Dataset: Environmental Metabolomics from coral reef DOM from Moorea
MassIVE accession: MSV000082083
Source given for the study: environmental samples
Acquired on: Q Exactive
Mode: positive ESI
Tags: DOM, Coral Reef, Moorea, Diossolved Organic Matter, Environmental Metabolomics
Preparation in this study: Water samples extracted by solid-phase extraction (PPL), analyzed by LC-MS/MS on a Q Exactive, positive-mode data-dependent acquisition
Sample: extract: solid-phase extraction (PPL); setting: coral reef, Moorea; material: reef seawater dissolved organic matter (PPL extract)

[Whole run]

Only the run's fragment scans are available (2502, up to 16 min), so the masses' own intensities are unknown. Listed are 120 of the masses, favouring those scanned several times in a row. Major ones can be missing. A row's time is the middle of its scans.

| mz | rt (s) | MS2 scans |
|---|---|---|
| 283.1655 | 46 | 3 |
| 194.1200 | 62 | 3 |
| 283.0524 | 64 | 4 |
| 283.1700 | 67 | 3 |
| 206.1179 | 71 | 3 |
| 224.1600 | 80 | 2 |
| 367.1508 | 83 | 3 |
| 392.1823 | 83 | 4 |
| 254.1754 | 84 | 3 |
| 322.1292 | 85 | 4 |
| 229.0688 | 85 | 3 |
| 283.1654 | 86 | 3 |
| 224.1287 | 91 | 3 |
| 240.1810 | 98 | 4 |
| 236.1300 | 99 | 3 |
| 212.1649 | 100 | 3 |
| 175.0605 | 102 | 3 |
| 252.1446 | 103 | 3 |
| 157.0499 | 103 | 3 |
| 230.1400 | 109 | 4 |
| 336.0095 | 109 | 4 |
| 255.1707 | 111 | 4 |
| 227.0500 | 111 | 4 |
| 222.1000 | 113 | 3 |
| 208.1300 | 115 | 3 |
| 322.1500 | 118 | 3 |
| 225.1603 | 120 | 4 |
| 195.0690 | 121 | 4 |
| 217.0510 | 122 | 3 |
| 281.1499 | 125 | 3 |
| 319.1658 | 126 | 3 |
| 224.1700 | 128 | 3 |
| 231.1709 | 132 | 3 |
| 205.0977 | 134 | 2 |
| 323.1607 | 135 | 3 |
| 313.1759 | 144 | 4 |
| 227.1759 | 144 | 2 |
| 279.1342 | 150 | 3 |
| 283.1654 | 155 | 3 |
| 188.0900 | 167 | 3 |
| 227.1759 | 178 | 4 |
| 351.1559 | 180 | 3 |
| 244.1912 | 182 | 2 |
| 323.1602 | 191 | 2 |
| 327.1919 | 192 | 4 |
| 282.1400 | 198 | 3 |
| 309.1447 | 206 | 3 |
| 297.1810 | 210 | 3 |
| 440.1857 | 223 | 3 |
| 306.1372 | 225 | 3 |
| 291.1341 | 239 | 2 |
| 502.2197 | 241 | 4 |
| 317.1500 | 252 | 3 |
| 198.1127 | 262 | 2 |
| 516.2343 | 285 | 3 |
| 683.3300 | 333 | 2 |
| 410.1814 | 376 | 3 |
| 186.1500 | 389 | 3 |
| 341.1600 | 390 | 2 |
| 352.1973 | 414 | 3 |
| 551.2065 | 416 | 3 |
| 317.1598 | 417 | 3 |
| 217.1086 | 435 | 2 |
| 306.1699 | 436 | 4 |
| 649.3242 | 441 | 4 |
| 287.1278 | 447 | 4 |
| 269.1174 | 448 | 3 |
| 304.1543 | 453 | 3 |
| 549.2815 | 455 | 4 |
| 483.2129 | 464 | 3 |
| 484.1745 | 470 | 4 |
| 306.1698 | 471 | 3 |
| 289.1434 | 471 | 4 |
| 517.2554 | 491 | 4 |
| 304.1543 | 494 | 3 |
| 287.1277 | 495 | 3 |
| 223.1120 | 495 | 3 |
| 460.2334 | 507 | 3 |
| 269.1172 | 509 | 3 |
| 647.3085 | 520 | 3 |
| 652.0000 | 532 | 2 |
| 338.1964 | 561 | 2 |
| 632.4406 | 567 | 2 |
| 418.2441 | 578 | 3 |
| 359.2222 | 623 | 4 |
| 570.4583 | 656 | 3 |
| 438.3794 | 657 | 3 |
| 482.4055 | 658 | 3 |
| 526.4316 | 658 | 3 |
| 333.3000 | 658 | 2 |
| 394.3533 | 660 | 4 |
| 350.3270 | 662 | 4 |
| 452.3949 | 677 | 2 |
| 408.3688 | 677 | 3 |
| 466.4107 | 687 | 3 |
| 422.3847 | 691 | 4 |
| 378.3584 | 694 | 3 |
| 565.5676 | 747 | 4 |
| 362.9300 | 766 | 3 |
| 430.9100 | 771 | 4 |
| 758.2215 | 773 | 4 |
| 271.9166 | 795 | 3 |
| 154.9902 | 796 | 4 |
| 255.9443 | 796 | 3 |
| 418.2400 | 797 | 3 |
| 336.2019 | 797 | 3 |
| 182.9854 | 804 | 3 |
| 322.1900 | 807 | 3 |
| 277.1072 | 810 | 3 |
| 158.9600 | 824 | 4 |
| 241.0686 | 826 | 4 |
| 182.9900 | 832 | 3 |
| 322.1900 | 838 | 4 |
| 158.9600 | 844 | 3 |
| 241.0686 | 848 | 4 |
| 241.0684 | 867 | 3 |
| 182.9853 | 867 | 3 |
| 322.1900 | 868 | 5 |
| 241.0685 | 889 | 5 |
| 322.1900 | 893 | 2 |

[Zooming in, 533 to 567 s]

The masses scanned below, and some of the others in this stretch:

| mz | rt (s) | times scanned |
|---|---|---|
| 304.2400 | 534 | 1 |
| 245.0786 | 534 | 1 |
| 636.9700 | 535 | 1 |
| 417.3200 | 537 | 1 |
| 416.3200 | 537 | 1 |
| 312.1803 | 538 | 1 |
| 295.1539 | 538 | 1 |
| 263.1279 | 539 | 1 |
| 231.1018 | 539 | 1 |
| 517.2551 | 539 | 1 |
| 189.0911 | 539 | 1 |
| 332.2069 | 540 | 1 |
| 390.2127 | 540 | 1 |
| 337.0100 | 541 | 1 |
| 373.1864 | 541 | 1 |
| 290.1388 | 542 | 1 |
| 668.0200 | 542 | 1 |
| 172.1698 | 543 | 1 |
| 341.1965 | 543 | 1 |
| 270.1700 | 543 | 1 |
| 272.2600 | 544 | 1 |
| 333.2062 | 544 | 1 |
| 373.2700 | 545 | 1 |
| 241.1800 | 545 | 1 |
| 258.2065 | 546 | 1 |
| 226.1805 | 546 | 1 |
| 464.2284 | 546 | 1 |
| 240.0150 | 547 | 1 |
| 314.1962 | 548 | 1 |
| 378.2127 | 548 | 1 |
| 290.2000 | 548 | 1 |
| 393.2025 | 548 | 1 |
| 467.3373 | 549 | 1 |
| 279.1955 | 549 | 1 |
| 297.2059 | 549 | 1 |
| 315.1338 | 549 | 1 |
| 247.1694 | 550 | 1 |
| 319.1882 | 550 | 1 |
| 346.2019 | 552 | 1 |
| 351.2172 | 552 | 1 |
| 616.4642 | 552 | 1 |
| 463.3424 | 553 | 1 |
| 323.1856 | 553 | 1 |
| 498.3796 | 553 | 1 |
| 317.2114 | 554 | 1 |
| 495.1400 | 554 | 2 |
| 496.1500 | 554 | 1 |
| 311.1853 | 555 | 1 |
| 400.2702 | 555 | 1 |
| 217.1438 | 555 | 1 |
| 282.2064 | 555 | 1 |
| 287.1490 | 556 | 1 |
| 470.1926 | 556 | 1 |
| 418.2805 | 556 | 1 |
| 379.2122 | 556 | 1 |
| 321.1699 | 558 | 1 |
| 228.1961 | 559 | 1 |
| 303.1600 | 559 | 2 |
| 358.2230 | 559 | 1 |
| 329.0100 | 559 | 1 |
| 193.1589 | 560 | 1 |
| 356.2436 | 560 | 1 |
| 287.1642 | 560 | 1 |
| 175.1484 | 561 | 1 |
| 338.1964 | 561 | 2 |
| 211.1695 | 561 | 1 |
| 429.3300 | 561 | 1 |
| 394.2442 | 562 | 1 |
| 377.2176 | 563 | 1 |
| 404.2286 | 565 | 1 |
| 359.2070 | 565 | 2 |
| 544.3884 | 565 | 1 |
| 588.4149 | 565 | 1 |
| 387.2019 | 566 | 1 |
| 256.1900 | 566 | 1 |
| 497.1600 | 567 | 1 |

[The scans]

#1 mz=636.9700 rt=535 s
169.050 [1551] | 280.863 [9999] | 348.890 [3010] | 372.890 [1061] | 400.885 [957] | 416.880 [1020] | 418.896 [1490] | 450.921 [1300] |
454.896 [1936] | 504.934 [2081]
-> Likely inorganic or metal-containing ion. (p = 0.65)

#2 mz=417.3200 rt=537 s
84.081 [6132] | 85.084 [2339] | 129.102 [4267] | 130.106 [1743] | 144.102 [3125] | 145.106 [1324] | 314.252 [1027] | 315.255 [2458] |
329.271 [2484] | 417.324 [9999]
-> By mass alone: 144.102 C7H14NO2+, 129.102 C6H13N2O+, 84.081 C5H10N+. Possible markers: 84.081 (lysine or pipecolate immonium).

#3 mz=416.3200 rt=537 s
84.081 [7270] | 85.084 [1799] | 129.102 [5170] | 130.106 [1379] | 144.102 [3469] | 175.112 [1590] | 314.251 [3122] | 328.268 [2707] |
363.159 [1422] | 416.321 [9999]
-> Ion formula probably C23H46NO3S+. (p = 0.53).
Annotated peaks:
  84.081 = C5H10N+
  144.102 = C7H14NO2+
  175.112 = C12H15O+
  314.251 = C18H36NOS+
  328.268 = C19H38NOS+ (C4H8O2 lost)
  416.321 = C23H46NO3S+ (precursor)

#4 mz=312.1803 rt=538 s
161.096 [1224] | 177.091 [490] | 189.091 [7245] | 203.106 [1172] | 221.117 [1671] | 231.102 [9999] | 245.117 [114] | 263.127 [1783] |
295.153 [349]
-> Ion formula probably C16H26NO5+. (p = 0.69).
Annotated peaks:
  161.096 = C11H13O+
  177.091 = C11H13O2+
  203.106 = C13H15O2+
  221.117 = C13H17O3+ (C3H9NO2 lost)
  231.102 = C14H15O3+
  263.127 = C15H19O4+

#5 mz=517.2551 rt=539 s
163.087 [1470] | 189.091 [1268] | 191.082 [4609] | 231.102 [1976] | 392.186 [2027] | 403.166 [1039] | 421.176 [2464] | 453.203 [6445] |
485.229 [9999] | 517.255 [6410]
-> Mass differences fit CH4O to 485.229. Formula candidates: C27H37N2O8+ 0.51. If C27H37N2O8+: fragments: 485.229 C26H33N2O7+, 453.203 C25H29N2O6+, 421.176 C24H25N2O5+, 403.166 C24H23N2O4+, 392.186 C24H26NO4+, 231.102 C14H15O3+, 191.082 C10H11N2O2+, 189.091 C12H13O2+, 163.087 C9H11N2O+.

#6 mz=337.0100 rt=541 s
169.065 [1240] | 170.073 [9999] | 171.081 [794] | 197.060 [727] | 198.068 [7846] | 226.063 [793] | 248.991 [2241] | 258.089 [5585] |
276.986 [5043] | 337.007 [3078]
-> Ion formula probably C15H14BrO4+. (p = 0.77).
Annotated peaks:
  169.065 = C12H9O+
  170.073 = C12H10O+•
  171.081 = C12H11O+
  197.060 = C13H9O2+
  198.068 = C13H10O2+•
  248.991 = C12H10BrO+ (C3H4O3 lost)
  258.089 = C15H14O4+•
  276.986 = C13H10BrO2+ (C2H4O2 lost)
  337.007 = C15H14BrO4+ (precursor)

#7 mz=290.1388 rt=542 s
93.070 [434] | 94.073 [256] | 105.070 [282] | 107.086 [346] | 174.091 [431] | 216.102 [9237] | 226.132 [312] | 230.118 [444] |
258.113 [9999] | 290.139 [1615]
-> Ion C16H20NO4+, likely [M+H]+ of C16H19NO4; structure open. (p = 0.93).
Annotated peaks:
  93.070 = C7H9+
  174.091 = C11H12NO+
  216.102 = C13H14NO2+ (C3H6O2 lost)
  230.118 = C14H16NO2+ (C2H4O2 lost)
  258.113 = C15H16NO3+ (CH4O lost)
  290.139 = C16H20NO4+ (precursor)

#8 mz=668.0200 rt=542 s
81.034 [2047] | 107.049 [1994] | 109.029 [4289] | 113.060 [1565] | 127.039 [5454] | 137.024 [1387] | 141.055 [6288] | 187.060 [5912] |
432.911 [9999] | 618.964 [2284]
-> By mass alone: 141.055 C7H9O3+, 127.039 C6H7O3+, 113.060 C6H9O2+, 109.029 C6H5O2+, 107.049 C7H7O+, 81.034 C5H5O+.

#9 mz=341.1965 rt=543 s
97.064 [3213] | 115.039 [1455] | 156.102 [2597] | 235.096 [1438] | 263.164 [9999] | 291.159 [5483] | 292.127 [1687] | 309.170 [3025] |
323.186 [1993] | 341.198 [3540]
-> Ion C18H29O6+, likely [M+H]+ of C18H28O6; structure open. (p = 0.84).
Annotated peaks:
  115.039 = C5H7O3+
  263.164 = C16H23O3+ (C2H6O3 lost)
  291.159 = C17H23O4+
  309.170 = C17H25O5+ (CH4O lost)
  323.186 = C18H27O5+ (H2O lost)
  341.198 = C18H29O6+ (precursor)

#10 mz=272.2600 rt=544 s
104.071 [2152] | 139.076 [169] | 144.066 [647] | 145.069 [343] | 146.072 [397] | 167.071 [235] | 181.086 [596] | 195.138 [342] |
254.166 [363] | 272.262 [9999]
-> By mass alone: 104.071 C4H10NO2+.

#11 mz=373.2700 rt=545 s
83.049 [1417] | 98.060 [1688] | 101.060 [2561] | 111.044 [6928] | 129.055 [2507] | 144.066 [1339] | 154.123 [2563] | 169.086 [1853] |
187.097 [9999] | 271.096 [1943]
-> Formula candidates: C19H37N2O5+ 0.62. The first would be C19H36N2O5 as [M+H]+. If C19H37N2O5+: fragments: 187.097 C9H15O4+, 169.086 C9H13O3+, 154.123 C9H16NO+, 144.066 C6H10NO3+, 129.055 C6H9O3+, 111.044 C6H7O2+, 101.060 C5H9O2+, 98.060 C5H8NO+, 83.049 C5H7O+.

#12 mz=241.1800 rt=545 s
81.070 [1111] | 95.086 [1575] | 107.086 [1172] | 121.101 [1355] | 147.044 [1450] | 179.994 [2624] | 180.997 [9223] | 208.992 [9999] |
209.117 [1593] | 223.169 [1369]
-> Ion formula C14H25O3+; adduct and structure open. Some main peaks are unassigned, so the spectrum may be mixed.

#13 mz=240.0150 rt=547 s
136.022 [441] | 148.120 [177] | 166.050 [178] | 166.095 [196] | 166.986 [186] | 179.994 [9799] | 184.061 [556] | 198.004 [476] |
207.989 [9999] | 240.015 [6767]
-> Likely methyl 2-(1,3-benzothiazol-2-ylsulfanyl)acetate, COC(=O)CSc1nc2ccccc2s1 (C10H9NO2S2, [M+H]+). (p = 0.80). Likely class: Benzothiazoles.
Annotated peaks:
  136.022 = C7H6NS+
  179.994 = C8H6NS2+ (C2H4O2 lost)
  198.004 = C8H8NOS2+ (C2H2O lost)
  207.989 = C9H6NOS2+ (CH4O lost)
  240.015 = C10H10NO2S2+ (precursor)
Possible structures for C10H9NO2S2 [M+H]+ (probability):
  methyl 2-(1,3-benzothiazol-2-ylsulfanyl)acetate, COC(=O)CSc1nc2ccccc2s1, p=80%
  none of these, p=20%

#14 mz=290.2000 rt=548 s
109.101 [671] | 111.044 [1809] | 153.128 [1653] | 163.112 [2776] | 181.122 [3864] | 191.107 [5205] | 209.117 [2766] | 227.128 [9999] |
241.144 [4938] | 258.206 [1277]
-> By mass alone: 153.128 C10H17O+, 109.101 C8H13+.

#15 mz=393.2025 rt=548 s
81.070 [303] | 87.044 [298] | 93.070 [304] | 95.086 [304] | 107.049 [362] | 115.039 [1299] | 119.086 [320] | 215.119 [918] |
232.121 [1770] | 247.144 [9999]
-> Mass differences fit C6H10O4 to 247.144. Formula candidates: C20H29N2O6+ 0.66. The first would be C20H28N2O6 as [M+H]+. If C20H29N2O6+: assigned product ions: 247.144 C14H19N2O2+, 115.039 C5H7O3+.

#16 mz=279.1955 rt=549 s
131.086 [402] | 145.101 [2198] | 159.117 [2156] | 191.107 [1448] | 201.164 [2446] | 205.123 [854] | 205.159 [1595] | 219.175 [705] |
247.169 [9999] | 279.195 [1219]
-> Ion formula C17H27O3+; adduct and structure open. (p = 1.00).
Annotated peaks:
  131.086 = C10H11+
  145.101 = C11H13+
  159.117 = C12H15+
  191.107 = C12H15O2+ (C5H12O lost)
  201.164 = C15H21+ (C2H6O3 lost)
  205.123 = C13H17O2+ (C4H10O lost)
  205.159 = C14H21O+ (C3H6O2 lost)
  219.175 = C15H23O+ (C2H4O2 lost)
  247.169 = C16H23O2+ (CH4O lost)
  279.195 = C17H27O3+ (precursor)

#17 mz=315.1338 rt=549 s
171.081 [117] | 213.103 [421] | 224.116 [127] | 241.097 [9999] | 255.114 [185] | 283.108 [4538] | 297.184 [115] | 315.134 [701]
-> Ion C17H19N2O4+, likely [M+H]+ of C17H18N2O4; structure open. (p = 0.88).
Annotated peaks:
  213.103 = C13H13N2O+
  241.097 = C14H13N2O2+ (C3H6O2 lost)
  283.108 = C16H15N2O3+ (CH4O lost)
  315.134 = C17H19N2O4+ (precursor)

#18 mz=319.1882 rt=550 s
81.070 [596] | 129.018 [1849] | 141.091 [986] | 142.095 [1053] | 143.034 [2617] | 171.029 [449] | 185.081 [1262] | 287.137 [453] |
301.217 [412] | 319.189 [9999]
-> Ion formula probably C17H28NaO4+. (p = 0.56).
Annotated peaks:
  81.070 = C6H9+
  129.018 = C5H5O4+
  141.091 = C8H13O2+
  143.034 = C6H7O4+
  185.081 = C9H13O4+
  319.189 = C17H28NaO4+ (precursor)

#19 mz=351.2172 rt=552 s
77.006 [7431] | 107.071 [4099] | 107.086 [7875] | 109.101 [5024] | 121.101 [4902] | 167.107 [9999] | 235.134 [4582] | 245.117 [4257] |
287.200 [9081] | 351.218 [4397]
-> Ion C20H31O5+, likely [M+H]+ of C20H30O5; structure open. (p = 0.89).
Annotated peaks:
  107.071 = C4H11O3+
  107.086 = C8H11+
  109.101 = C8H13+
  121.101 = C9H13+
  167.107 = C10H15O2+
  235.134 = C14H19O3+
  287.200 = C19H27O2+ (CH2O2 + H2O lost)
  351.218 = C20H31O5+ (precursor)
Possible structures for C20H30O5 [M+H]+ (probability):
  CC1C2=CC(=O)OC2(O)CC2C1C(O)CC1C(C)(CO)CCCC21C, p=32%
  none of these, p=68%

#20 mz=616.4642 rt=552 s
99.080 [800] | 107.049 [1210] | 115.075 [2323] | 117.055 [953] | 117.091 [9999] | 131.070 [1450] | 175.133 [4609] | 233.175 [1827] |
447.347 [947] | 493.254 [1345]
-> [M+NH4]+ of C30H62O11; probably PPG (10), CC(O)COC(C)COC(C)COC(C)COC(C)COC(C)COC(C)COC(C)COC(C)COC(C)CO or a near isomer. (p = 0.84). Likely class: Organooxygen compounds.
Annotated peaks:
  99.080 = C6H11O+
  107.049 = C7H7O+
  115.075 = C6H11O2+
  117.055 = C5H9O3+
  117.091 = C6H13O2+
  131.070 = C6H11O3+
  175.133 = C9H19O3+
  233.175 = C12H25O4+
Possible structures for C30H62O11 [M+NH4]+ (probability):
  PPG (10), CC(O)COC(C)COC(C)COC(C)COC(C)COC(C)COC(C)COC(C)COC(C)COC(C)CO, p=45%
  CC(O)COC(C)COC(C)COC(C)COC(C)COCC(C)OCC(C)OCC(C)OCC(C)OCC(C)O, p=5%
  none of these, p=50%

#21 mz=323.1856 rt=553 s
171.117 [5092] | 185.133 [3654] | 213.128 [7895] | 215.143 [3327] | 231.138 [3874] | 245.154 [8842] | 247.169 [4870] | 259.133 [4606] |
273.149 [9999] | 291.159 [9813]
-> Ion formula C18H27O5+; adduct and structure open. (p = 1.00).
Annotated peaks:
  171.117 = C13H15+
  185.133 = C14H17+
  213.128 = C15H17O+
  215.143 = C15H19O+
  231.138 = C15H19O2+ (C3H8O3 lost)
  245.154 = C16H21O2+ (C2H6O3 lost)
  247.169 = C16H23O2+ (C2H4O3 lost)
  259.133 = C16H19O3+
  273.149 = C17H21O3+
  291.159 = C17H23O4+ (CH4O lost)

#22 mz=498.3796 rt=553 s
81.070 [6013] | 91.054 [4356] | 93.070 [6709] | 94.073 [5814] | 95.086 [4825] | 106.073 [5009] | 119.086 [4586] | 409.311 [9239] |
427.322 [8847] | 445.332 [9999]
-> Ion C28H52NO6+, likely [M+NH4]+ of C28H48O6; structure open. (p = 0.87).
Annotated peaks:
  81.070 = C6H9+
  91.054 = C7H7+
  93.070 = C7H9+
  95.086 = C7H11+
  119.086 = C9H11+
  409.311 = C28H41O2+
  427.322 = C28H43O3+
  445.332 = C28H45O4+ (2 H2O + NH3 lost)

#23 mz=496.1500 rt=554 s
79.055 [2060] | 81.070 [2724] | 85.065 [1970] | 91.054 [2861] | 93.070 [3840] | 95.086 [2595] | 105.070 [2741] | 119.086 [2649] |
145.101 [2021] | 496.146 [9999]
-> By mass alone: 145.101 C11H13+, 119.086 C9H11+, 105.070 C8H9+, 95.086 C7H11+, 93.070 C7H9+, 91.054 C7H7+, 85.065 C5H9O+, 81.070 C6H9+, 79.055 C6H7+. Possible markers: 91.054 (benzyl or tropylium).

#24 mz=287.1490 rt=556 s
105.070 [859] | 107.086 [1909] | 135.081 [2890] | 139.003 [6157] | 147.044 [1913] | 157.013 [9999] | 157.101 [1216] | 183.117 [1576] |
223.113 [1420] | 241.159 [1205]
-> Ion formula C14H23O6+; adduct and structure open. This ion alone may not settle the call. (p = 0.95).
Annotated peaks:
  105.070 = C8H9+
  107.086 = C8H11+
  135.081 = C9H11O+
  147.044 = C9H7O2+
  157.013 = C6H5O5+
  157.101 = C12H13+

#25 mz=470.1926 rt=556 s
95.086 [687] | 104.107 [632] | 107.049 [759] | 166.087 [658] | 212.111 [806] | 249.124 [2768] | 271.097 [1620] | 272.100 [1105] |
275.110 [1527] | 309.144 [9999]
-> By mass alone: 107.049 C7H7O+, 104.107 C5H14NO+, 95.086 C7H11+.

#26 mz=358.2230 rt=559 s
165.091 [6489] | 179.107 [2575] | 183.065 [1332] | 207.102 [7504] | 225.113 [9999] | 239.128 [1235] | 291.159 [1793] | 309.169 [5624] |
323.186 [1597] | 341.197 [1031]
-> Ion C18H32NO6+, likely [M+NH4]+ of C18H28O6; structure open. (p = 0.99).
Annotated peaks:
  165.091 = C10H13O2+
  179.107 = C11H15O2+
  183.065 = C9H11O4+
  225.113 = C12H17O4+
  239.128 = C13H19O4+
  291.159 = C17H23O4+
  309.169 = C17H25O5+
  323.186 = C18H27O5+ (H2O + NH3 lost)
  341.197 = C18H29O6+ (NH3 lost)

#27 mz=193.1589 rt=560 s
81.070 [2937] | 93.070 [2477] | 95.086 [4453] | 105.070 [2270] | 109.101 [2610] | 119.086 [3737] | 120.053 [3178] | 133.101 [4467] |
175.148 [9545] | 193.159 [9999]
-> Ion formula C13H21O+; adduct and structure open. May be an in-source fragment. (p = 1.00).
Annotated peaks:
  81.070 = C6H9+
  93.070 = C7H9+
  95.086 = C7H11+ (C6H10O lost)
  105.070 = C8H9+ (C5H12O lost)
  109.101 = C8H13+ (C5H8O lost)
  119.086 = C9H11+ (C4H10O lost)
  133.101 = C10H13+ (C3H8O lost)
  175.148 = C13H19+ (H2O lost)
  193.159 = C13H21O+ (precursor)

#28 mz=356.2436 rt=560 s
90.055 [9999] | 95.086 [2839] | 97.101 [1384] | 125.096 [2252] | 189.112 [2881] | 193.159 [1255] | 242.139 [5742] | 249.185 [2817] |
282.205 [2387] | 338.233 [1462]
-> Ion C19H34NO5+, likely [M+H]+ of C19H33NO5; structure open. (p = 0.91). Likely class: Carboxylic acids and derivatives.
Annotated peaks:
  90.055 = C3H8NO2+
  95.086 = C7H11+
  97.101 = C7H13+
  125.096 = C8H13O+
  189.112 = C9H17O4+
  193.159 = C13H21O+
  242.139 = C12H20NO4+
  249.185 = C16H25O2+
  338.233 = C19H32NO4+ (H2O lost)

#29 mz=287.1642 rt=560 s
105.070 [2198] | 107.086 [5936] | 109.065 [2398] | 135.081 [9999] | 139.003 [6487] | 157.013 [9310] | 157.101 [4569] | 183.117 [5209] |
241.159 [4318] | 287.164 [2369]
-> Ion formula C18H23O3+; adduct and structure open. (p = 1.00).
Annotated peaks:
  105.070 = C8H9+
  107.086 = C8H11+
  109.065 = C7H9O+
  135.081 = C9H11O+
  157.101 = C12H13+
  183.117 = C14H15+
  241.159 = C17H21O+ (CH2O2 lost)
  287.164 = C18H23O3+ (precursor)

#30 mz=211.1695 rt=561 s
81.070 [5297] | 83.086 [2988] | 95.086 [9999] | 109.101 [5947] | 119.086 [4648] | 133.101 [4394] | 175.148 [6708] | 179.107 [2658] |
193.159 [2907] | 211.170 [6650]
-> Ion formula C13H23O2+; adduct and structure open. (p = 1.00).
Annotated peaks:
  81.070 = C6H9+
  83.086 = C6H11+
  95.086 = C7H11+
  109.101 = C8H13+
  133.101 = C10H13+
  175.148 = C13H19+ (2 H2O lost)
  193.159 = C13H21O+ (H2O lost)
  211.170 = C13H23O2+ (precursor)

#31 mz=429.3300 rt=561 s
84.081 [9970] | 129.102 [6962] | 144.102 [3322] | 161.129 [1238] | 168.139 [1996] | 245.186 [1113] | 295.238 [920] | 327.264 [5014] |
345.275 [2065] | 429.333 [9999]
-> By mass alone: 168.139 C10H18NO+, 161.129 C7H17N2O2+, 144.102 C7H14NO2+, 129.102 C6H13N2O+, 84.081 C5H10N+. Possible markers: 84.081 (lysine or pipecolate immonium).

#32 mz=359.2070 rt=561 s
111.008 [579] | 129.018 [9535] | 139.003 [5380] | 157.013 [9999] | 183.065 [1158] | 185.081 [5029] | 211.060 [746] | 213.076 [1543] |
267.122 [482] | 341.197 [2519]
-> Ion formula C18H31O7+; adduct and structure open. (p = 1.00). Likely class: Carboxylic acids and derivatives.
Annotated peaks:
  111.008 = C5H3O3+
  129.018 = C5H5O4+
  157.013 = C6H5O5+
  183.065 = C9H11O4+
  185.081 = C9H13O4+
  213.076 = C10H13O5+
  341.197 = C18H29O6+ (H2O lost)

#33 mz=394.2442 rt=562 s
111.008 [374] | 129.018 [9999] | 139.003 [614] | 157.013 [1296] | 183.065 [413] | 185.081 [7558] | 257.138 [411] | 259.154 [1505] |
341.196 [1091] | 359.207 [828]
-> Ion C18H36NO8+, likely [M+NH4]+ of C18H32O8; structure open. (p = 1.00). Likely class: Carboxylic acids and derivatives.
Annotated peaks:
  129.018 = C5H5O4+
  157.013 = C6H5O5+
  183.065 = C9H11O4+
  185.081 = C9H13O4+
  259.154 = C13H23O5+
  341.196 = C18H29O6+ (2 H2O + NH3 lost)
  359.207 = C18H31O7+ (H2O + NH3 lost)

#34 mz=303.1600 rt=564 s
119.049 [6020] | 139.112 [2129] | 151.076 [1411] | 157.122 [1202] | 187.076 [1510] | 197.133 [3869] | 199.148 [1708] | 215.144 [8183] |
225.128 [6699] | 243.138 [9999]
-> Ion formula C18H23O4+; adduct and structure open. (p = 1.00).
Annotated peaks:
  119.049 = C8H7O+
  139.112 = C9H15O+
  151.076 = C9H11O2+
  157.122 = C9H17O2+
  187.076 = C12H11O2+
  197.133 = C15H17+
  199.148 = C15H19+
  215.144 = C15H19O+ (C3H4O3 lost)
  225.128 = C16H17O+ (C2H6O3 lost)
  243.138 = C16H19O2+ (C2H4O2 lost)

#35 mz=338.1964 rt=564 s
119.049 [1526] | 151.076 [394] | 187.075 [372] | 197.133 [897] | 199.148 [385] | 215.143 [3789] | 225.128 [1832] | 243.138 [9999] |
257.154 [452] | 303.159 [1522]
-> Ion formula C18H28NO5+; adduct and structure open. (p = 1.00).
Annotated peaks:
  119.049 = C8H7O+
  197.133 = C15H17+
  215.143 = C15H19O+
  225.128 = C16H17O+
  243.138 = C16H19O2+
  257.154 = C17H21O2+
  303.159 = C18H23O4+ (H2O + NH3 lost)

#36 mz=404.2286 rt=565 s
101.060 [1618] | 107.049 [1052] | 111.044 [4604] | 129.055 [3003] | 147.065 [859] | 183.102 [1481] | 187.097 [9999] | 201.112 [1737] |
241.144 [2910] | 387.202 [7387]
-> Ion C19H34NO8+, likely [M+NH4]+ of C19H30O8; structure open. (p = 1.00).
Annotated peaks:
  101.060 = C5H9O2+
  107.049 = C7H7O+
  111.044 = C6H7O2+
  129.055 = C6H9O3+
  147.065 = C6H11O4+
  183.102 = C10H15O3+
  187.097 = C9H15O4+
  201.112 = C10H17O4+
  241.144 = C13H21O4+
  387.202 = C19H31O8+ (NH3 lost)

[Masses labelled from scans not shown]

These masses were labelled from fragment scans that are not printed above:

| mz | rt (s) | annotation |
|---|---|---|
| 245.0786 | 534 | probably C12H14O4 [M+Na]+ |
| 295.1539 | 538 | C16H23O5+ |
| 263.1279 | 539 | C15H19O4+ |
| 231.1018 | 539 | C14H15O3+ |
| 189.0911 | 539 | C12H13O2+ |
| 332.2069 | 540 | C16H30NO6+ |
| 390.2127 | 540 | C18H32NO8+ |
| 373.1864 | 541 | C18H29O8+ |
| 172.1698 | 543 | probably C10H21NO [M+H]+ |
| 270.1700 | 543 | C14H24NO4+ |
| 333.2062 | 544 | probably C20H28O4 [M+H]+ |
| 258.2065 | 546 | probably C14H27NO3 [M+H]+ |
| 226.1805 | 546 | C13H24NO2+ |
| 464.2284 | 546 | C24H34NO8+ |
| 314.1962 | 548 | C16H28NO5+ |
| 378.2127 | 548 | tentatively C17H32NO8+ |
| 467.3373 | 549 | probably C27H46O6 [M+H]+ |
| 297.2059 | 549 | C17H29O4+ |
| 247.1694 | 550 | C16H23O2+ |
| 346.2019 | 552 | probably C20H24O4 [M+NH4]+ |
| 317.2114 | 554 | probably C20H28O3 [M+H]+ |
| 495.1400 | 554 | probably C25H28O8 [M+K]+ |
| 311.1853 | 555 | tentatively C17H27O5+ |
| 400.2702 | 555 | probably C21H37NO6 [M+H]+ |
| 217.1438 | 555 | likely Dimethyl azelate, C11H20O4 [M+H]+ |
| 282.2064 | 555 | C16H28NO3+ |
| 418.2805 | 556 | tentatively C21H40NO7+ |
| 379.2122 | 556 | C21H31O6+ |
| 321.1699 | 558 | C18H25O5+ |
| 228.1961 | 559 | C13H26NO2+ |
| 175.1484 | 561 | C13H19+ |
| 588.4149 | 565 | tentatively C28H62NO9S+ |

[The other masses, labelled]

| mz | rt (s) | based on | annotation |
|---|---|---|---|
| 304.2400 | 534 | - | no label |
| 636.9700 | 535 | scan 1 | probably an inorganic or metal-containing ion |
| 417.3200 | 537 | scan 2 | no label |
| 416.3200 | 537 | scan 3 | tentatively C23H46NO3S+ |
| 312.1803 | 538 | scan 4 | tentatively C16H26NO5+ |
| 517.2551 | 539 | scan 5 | no label |
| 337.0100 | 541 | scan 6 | tentatively C15H14BrO4+ |
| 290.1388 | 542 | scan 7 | probably C16H19NO4 [M+H]+ |
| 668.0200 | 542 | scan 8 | no label |
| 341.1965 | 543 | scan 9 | probably C18H28O6 [M+H]+ |
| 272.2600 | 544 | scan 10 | no label |
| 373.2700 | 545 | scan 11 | no label |
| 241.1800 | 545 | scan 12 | probably C14H25O3+ (the spectrum may be mixed) |
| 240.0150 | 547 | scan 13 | likely methyl 2-(1,3-benzothiazol-2-ylsulfanyl)acetate, C10H9NO2S2 [M+H]+, usually a lab contaminant |
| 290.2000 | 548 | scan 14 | no label |
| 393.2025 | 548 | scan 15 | no label |
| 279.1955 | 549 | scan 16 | C17H27O3+ |
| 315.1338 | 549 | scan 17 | probably C17H18N2O4 [M+H]+ |
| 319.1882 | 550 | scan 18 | tentatively C17H28NaO4+ |
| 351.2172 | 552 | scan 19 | probably C20H30O5 [M+H]+ |
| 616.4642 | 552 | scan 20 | likely PPG (10) or an isomer, C30H62O11 [M+NH4]+, usually a lab contaminant |
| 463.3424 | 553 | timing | probably [M+H-H2O]+ of the molecule that gives 498.3796 (C28H48O6) |
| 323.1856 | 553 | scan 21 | C18H27O5+ |
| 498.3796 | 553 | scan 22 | probably C28H48O6 [M+NH4]+ |
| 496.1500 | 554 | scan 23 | no label |
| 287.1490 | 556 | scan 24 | probably C14H23O6+ |
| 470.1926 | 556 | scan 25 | no label |
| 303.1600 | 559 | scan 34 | C18H23O4+ |
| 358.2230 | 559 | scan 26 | probably C18H28O6 [M+NH4]+ |
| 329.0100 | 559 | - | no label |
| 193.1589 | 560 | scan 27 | C13H21O+ |
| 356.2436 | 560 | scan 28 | probably C19H33NO5 [M+H]+ |
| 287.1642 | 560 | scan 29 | C18H23O3+ |
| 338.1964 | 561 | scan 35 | C18H28NO5+ |
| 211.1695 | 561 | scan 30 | C13H23O2+ |
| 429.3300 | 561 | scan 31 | no label |
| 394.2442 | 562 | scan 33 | probably C18H32O8 [M+NH4]+ |
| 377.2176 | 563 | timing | probably [M+H]+ of the molecule that gives 394.2442 (C18H32O8) |
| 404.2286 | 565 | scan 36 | probably C19H30O8 [M+NH4]+ |
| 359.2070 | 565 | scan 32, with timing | probably [M+H-H2O]+ of the molecule that gives 394.2442 (C18H32O8) |
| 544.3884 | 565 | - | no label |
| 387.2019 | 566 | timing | probably [M+H]+ of the molecule that gives 404.2286 (C19H30O8) |
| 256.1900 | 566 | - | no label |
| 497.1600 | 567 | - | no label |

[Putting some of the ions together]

- At 553 s, 2 masses probably come from one molecule, C28H48O6: 498.3796 [M+NH4]+ and 463.3424 [M+H-H2O]+.
- At 562 s, 3 masses probably come from one molecule, C18H32O8: 394.2442 [M+NH4]+, 377.2176 [M+H]+ and 359.2070 [M+H-H2O]+.
- At 565 s, 2 masses probably come from one molecule, C19H30O8: 404.2286 [M+NH4]+ and 387.2019 [M+H]+.